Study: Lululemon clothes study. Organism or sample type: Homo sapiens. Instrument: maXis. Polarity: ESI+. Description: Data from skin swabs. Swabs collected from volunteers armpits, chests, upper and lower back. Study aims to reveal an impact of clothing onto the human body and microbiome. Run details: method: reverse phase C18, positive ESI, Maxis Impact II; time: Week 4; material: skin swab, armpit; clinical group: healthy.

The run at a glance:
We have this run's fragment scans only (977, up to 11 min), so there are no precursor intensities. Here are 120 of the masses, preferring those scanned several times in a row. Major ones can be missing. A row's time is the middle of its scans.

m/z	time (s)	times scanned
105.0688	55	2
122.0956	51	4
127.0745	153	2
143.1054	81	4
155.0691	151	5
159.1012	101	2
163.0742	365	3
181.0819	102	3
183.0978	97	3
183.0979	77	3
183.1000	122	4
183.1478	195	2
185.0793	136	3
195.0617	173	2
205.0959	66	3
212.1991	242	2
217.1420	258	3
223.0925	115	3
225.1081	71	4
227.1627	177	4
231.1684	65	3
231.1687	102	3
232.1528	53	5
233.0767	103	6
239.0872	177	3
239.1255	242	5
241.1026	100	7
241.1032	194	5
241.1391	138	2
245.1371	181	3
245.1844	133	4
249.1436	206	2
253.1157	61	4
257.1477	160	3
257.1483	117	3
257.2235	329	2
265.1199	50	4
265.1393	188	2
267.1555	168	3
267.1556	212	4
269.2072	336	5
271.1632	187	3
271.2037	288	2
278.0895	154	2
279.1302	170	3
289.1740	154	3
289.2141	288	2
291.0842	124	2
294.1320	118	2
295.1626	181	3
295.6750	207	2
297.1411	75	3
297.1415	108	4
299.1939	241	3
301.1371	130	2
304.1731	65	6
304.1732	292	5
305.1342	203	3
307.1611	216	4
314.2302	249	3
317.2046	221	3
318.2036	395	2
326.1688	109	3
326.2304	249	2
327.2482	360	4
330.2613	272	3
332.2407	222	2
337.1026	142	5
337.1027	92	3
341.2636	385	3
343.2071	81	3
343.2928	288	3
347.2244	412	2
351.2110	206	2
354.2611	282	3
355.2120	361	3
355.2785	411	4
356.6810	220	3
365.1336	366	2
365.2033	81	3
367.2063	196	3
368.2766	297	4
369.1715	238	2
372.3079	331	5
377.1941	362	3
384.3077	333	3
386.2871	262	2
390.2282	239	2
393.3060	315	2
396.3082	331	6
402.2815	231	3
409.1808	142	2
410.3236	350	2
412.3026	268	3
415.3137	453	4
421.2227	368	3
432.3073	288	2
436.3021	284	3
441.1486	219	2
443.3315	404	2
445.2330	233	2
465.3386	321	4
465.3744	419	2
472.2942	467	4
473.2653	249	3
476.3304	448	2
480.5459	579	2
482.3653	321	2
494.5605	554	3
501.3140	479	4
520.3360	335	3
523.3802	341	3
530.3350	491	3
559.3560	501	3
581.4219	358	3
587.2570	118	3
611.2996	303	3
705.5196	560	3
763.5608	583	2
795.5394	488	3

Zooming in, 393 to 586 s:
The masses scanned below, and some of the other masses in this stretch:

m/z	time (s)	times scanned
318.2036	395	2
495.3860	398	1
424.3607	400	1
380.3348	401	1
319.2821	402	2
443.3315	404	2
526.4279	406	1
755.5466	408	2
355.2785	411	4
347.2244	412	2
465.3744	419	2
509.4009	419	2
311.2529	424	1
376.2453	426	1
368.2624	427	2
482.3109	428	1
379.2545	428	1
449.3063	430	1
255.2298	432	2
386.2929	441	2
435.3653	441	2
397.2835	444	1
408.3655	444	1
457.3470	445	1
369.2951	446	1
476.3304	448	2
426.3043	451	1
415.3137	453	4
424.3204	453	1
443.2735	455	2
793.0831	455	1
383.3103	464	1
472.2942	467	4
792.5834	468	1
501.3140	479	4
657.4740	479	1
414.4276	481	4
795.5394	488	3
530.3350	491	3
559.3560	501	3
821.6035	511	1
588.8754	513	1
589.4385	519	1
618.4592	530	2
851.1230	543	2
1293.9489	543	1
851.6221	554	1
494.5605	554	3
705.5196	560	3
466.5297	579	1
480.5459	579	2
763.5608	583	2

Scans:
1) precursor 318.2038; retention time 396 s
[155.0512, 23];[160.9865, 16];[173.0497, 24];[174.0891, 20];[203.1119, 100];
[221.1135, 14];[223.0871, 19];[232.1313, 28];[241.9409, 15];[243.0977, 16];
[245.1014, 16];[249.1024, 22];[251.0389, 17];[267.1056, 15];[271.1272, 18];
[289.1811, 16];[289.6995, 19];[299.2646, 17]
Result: Ion formula probably C19H28NO3+. This scan alone may not settle the call.

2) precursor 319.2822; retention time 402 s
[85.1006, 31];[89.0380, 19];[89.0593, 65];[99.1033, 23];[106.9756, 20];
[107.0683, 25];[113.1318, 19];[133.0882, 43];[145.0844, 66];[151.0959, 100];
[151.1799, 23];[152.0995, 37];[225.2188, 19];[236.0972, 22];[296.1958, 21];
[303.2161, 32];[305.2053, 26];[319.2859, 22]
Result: Ion formula probably C18H39O4+.

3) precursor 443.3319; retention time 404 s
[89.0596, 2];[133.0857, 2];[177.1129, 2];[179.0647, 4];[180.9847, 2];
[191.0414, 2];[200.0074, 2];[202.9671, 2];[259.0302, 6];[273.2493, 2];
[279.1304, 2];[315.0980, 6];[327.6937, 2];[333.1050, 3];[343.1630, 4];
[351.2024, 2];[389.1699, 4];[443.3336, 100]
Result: Ion formula probably C23H48NaO6+. Another ion of the same compound would help confirm this.

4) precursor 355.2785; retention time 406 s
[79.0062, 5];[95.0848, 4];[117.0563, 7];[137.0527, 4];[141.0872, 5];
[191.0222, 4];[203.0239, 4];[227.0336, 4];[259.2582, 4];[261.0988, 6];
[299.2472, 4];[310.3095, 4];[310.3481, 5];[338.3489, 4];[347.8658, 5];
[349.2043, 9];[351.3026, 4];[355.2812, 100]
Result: Ion formula probably C19H40NaO4+. Another ion of the same compound would help confirm this.

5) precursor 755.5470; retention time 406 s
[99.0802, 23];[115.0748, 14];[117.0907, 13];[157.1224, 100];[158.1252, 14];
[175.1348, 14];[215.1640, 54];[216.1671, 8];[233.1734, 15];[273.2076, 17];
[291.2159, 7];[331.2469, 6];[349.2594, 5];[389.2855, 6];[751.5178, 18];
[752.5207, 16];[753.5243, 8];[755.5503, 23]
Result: Ranked ion formulas (unconfirmed): C46H75O8+ 0.23.

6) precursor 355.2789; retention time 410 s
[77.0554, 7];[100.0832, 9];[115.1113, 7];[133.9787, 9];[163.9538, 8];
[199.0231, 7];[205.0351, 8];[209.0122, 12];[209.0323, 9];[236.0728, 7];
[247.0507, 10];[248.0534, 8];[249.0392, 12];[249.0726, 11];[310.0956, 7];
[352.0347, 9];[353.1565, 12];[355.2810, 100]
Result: Ion formula probably C19H40NaO4+. Another ion of the same compound would help confirm this.

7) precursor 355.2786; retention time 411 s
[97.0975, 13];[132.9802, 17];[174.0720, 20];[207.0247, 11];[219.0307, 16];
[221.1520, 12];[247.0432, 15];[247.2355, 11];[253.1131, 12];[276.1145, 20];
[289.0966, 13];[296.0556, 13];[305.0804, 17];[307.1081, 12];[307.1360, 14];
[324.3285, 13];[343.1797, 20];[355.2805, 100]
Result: Ion formula probably C19H40NaO4+. Another ion of the same compound would help confirm this. Some main peaks are unassigned, so the spectrum may be mixed.

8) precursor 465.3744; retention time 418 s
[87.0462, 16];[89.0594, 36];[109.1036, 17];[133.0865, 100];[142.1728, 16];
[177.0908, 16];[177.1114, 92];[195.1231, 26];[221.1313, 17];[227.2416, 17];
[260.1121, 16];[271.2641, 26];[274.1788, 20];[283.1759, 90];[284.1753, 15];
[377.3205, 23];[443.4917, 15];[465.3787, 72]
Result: Ion formula probably C25H53O7+. This scan alone may not settle the call. Confidence 0.79.
Fragment ions: 177.0908 = C11H13O2+; 195.1231 = C8H19O5+; 271.2641 = C17H35O2+; 283.1759 = C12H27O7+; 465.3787 = precursor
Chance of each structure for C25H52O7 [M+H]+: CCCCCCCCCCCCCOCCOCCOCCOCCOCCOCCO, p=27%; CC(C)CCCCCCCCCCOCCOCCOCCOCCOCCOCCO, p=4%; CCCCCCCCC(CCCC)OCCOCCOCCOCCOCCOCCO, p=3%; CCCCCCCC(CCCCC)OCCOCCOCCOCCOCCOCCO, p=3%; CCCCCCCOCCOCCOCCOCCOCCOCCOCCCCCC, p=3%; not listed, p=60%

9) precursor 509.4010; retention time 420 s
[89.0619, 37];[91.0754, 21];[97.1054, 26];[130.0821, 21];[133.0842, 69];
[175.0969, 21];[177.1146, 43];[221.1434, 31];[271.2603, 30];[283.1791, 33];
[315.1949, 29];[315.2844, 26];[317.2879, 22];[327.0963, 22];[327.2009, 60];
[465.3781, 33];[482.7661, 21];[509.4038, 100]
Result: Ion formula probably C27H57O8+. This scan alone may not settle the call.

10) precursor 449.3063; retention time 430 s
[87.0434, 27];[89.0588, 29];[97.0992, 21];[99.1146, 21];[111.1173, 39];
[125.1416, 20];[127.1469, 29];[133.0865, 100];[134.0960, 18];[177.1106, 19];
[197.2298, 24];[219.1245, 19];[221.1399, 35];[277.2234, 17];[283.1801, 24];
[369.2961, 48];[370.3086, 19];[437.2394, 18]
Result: Low-mass fragments fit 127.1469 C9H19+, 111.1173 C8H15+, 89.0588 C4H9O2+, 87.0434 C4H7O2+. Commonly read as 89.0588 (polyethylene glycol unit), though other structures fit.

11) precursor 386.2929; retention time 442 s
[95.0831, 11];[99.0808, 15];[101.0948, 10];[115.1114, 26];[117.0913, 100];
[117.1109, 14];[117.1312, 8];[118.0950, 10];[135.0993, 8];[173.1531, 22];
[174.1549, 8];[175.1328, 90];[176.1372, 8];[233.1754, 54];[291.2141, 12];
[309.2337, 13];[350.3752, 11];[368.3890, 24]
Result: Ion formula probably C21H40NO5+. This spectrum alone may not be enough to confirm it. Confidence 0.64.
Fragment ions: 99.0808 = C6H11O+; 101.0948 = C6H13O+; 115.1114 = C7H15O+; 117.0913 = C6H13O2+; 173.1531 = C10H21O2+; 175.1328 = C9H19O3+; 233.1754 = C12H25O4+; 291.2141 = C15H31O5+ loss of C6H9N

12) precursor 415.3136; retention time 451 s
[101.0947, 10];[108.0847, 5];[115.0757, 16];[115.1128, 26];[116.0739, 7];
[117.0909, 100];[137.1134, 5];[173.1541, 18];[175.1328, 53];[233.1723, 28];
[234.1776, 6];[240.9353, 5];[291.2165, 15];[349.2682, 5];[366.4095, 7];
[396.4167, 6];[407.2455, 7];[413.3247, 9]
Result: Ranked ion formulas (unconfirmed): C22H43N2O5+ 0.11.

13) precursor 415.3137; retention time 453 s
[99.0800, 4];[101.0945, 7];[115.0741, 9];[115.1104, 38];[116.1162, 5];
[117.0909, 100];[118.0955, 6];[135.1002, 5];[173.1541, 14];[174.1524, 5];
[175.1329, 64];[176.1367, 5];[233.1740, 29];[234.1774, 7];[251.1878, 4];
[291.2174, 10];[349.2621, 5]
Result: Ranked ion formulas (unconfirmed): C22H43N2O5+ 0.12.

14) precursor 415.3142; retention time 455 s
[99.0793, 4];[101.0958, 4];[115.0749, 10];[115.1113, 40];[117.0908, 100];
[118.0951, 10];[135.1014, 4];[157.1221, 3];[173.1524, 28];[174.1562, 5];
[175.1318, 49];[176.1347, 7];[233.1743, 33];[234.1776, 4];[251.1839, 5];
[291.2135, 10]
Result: Ranked ion formulas (unconfirmed): C22H43N2O5+ 0.19.

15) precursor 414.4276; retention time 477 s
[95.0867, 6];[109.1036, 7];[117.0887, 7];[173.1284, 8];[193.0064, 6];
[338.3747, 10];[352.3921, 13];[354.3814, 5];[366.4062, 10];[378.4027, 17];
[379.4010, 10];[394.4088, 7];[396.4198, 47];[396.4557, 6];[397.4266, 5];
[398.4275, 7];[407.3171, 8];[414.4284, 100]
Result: Ion formula probably C26H56NO2+. This scan alone may not settle the call.

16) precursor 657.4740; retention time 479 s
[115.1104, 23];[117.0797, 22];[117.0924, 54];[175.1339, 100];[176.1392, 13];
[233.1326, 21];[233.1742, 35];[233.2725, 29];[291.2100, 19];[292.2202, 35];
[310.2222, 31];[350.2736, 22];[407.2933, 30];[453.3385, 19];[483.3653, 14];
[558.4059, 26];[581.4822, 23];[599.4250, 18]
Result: Likely PPG (11), CC(O)COC(C)COC(C)COC(C)COC(C)COC(C)COC(C)COC(C)COC(C)COC(C)COC(C)CO (C33H68O12, [M+H]+). This scan alone may not settle the call. Confidence 0.72.
Fragment ions: 115.1104 = C7H15O+; 117.0924 = C6H13O2+; 175.1339 = C9H19O3+; 233.1326 = C18H17+; 233.1742 = C12H25O4+; 291.2100 = C22H27+; 453.3385 = C23H49O8+ from *C(C)OCC(C)OCC(C)OCC(C)OCC(C)OCC(C)OCC(C)OCC(C)O
Chance of each structure for C33H68O12 [M+H]+: PPG (11), CC(O)COC(C)COC(C)COC(C)COC(C)COC(C)COC(C)COC(C)COC(C)COC(C)COC(C)CO, p=72%; not listed, p=28%

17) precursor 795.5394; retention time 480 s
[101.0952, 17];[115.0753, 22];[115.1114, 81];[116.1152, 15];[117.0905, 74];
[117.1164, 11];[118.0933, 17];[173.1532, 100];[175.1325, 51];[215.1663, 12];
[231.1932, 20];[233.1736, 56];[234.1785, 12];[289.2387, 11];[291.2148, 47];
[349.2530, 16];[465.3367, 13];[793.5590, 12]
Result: [M+Na]+ of C39H80O14; best candidate, uncertain: CC(O)COC(C)COC(C)COC(C)COC(C)COC(C)COC(C)COC(C)COC(C)COC(C)COC(C)COC(C)COC(C)CO. Confidence 0.59.
Fragment ions: 101.0952 = C6H13O+; 115.0753 = C6H11O2+; 115.1114 = C7H15O+; 117.0905 = C6H13O2+; 173.1532 = C10H21O2+; 175.1325 = C9H19O3+; 215.1663 = C12H23O3+; 231.1932 = C13H27O3+; 233.1736 = C12H25O4+; 289.2387 = C16H33O4+; 291.2148 = C15H31O5+
Chance of each structure for C39H80O14 [M+Na]+: CC(O)COC(C)COC(C)COC(C)COC(C)COC(C)COC(C)COC(C)COC(C)COC(C)COC(C)COC(C)COC(C)CO, p=59%; not listed, p=41%

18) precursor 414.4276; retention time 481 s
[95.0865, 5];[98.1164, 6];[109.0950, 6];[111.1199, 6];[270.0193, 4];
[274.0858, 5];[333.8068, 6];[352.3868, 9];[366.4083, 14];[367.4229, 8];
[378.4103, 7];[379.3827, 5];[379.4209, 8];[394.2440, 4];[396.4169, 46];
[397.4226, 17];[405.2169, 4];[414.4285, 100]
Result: Ion formula probably C26H56NO2+. This scan alone may not settle the call. Confidence 0.76.
Fragment ions: 95.0865 = C7H11+; 366.4083 = C25H52N+ loss of CH4O2; 378.4103 = C26H52N+ loss of 2 H2O; 396.4169 = C26H54NO+ loss of H2O; 414.4285 = precursor

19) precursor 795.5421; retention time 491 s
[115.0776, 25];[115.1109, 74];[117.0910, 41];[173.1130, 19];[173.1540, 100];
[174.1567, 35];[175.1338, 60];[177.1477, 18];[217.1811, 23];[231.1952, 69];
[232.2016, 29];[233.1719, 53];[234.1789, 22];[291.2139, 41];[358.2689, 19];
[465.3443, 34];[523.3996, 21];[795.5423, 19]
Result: [M+Na]+ of C39H80O14; best candidate, uncertain: CC(O)COC(C)COC(C)COC(C)COC(C)COC(C)COC(C)COC(C)COC(C)COC(C)COC(C)COC(C)COC(C)CO. This scan alone may not settle the call. Confidence 0.55.
Fragment ions: 115.1109 = C7H15O+; 117.0910 = C6H13O2+; 173.1540 = C10H21O2+; 175.1338 = C9H19O3+; 177.1477 = C9H21O3+; 217.1811 = C12H25O3+; 231.1952 = C13H27O3+; 465.3443 = C24H49O8+; 795.5423 = precursor
Chance of each structure for C39H80O14 [M+Na]+: CC(O)COC(C)COC(C)COC(C)COC(C)COC(C)COC(C)COC(C)COC(C)COC(C)COC(C)COC(C)COC(C)CO, p=55%; not listed, p=45%

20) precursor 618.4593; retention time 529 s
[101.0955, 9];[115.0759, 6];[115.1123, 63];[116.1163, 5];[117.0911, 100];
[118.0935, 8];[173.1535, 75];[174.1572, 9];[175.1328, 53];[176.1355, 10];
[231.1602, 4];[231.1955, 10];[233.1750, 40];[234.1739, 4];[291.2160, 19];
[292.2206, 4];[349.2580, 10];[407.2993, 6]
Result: Ranked ion formulas (unconfirmed): C33H64NO9+ 0.37.

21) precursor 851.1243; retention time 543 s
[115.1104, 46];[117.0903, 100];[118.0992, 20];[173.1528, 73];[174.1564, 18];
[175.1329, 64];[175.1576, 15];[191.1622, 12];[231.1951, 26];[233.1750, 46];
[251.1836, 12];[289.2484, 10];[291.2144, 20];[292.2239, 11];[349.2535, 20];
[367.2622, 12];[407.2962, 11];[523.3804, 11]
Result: Low-mass fragments fit 118.0992 C4H12N3O+.

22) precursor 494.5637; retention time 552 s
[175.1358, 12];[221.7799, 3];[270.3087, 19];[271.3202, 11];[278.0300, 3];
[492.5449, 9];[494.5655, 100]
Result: Ion formula probably C34H72N+. This scan alone may not settle the call.

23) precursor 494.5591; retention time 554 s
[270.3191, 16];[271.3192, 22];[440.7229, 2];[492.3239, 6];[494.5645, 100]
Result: Ion formula probably C34H72N+. This scan alone may not settle the call.

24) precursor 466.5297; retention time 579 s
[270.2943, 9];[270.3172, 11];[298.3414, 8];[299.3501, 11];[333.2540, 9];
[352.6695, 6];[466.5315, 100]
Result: Ion formula probably C32H68N+. This scan alone may not settle the call.

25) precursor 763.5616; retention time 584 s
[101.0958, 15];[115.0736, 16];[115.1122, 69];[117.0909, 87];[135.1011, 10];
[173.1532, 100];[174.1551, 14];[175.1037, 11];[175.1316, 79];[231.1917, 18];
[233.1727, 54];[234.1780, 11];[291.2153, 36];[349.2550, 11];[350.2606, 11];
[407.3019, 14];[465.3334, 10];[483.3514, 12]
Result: Low-mass fragments fit 135.1011 C6H15O3+.

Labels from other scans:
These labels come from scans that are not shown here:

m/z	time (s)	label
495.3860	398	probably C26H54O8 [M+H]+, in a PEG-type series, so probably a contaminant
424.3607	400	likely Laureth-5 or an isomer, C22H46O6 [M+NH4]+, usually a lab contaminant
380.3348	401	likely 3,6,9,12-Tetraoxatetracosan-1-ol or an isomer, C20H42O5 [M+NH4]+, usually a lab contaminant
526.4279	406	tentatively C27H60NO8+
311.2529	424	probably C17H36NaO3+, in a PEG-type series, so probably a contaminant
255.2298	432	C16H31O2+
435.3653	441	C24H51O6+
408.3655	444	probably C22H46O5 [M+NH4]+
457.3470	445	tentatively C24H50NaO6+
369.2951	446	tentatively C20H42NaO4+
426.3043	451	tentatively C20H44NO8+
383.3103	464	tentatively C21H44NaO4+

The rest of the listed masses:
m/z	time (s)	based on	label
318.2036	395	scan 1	tentatively C19H28NO3+
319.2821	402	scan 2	tentatively C18H39O4+, in a PEG-type series, so probably a contaminant
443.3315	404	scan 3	tentatively C23H48NaO6+, in a PEG-type series, so probably a contaminant
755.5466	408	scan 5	not assigned
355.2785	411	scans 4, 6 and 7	tentatively C19H40NaO4+, in a PEG-type series, so probably a contaminant
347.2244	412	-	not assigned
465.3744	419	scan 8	tentatively C25H53O7+
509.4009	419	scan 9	tentatively C27H57O8+
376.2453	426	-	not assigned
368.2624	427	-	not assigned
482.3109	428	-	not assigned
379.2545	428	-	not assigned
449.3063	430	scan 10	not assigned
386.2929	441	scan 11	tentatively C21H40NO5+
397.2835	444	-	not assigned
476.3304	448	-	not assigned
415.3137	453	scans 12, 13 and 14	not assigned
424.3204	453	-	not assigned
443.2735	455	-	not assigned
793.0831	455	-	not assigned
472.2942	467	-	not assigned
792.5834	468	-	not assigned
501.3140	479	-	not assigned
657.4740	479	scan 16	likely PPG (11), C33H68O12 [M+H]+, usually a lab contaminant
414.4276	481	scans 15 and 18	tentatively C26H56NO2+
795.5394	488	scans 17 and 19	tentatively CC(O)COC(C)COC(C)COC(C)COC(C)COC(C)COC(C)COC(C)COC(C)COC(C)COC(C)COC(C)COC(C)CO, C39H80O14 [M+Na]+, usually a lab contaminant
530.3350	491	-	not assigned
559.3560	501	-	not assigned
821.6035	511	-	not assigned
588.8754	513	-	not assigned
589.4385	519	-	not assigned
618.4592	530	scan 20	not assigned
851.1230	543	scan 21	not assigned
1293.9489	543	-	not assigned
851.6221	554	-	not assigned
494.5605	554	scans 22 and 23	tentatively C34H72N+
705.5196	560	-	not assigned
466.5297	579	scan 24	tentatively C32H68N+
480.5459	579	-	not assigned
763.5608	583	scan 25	not assigned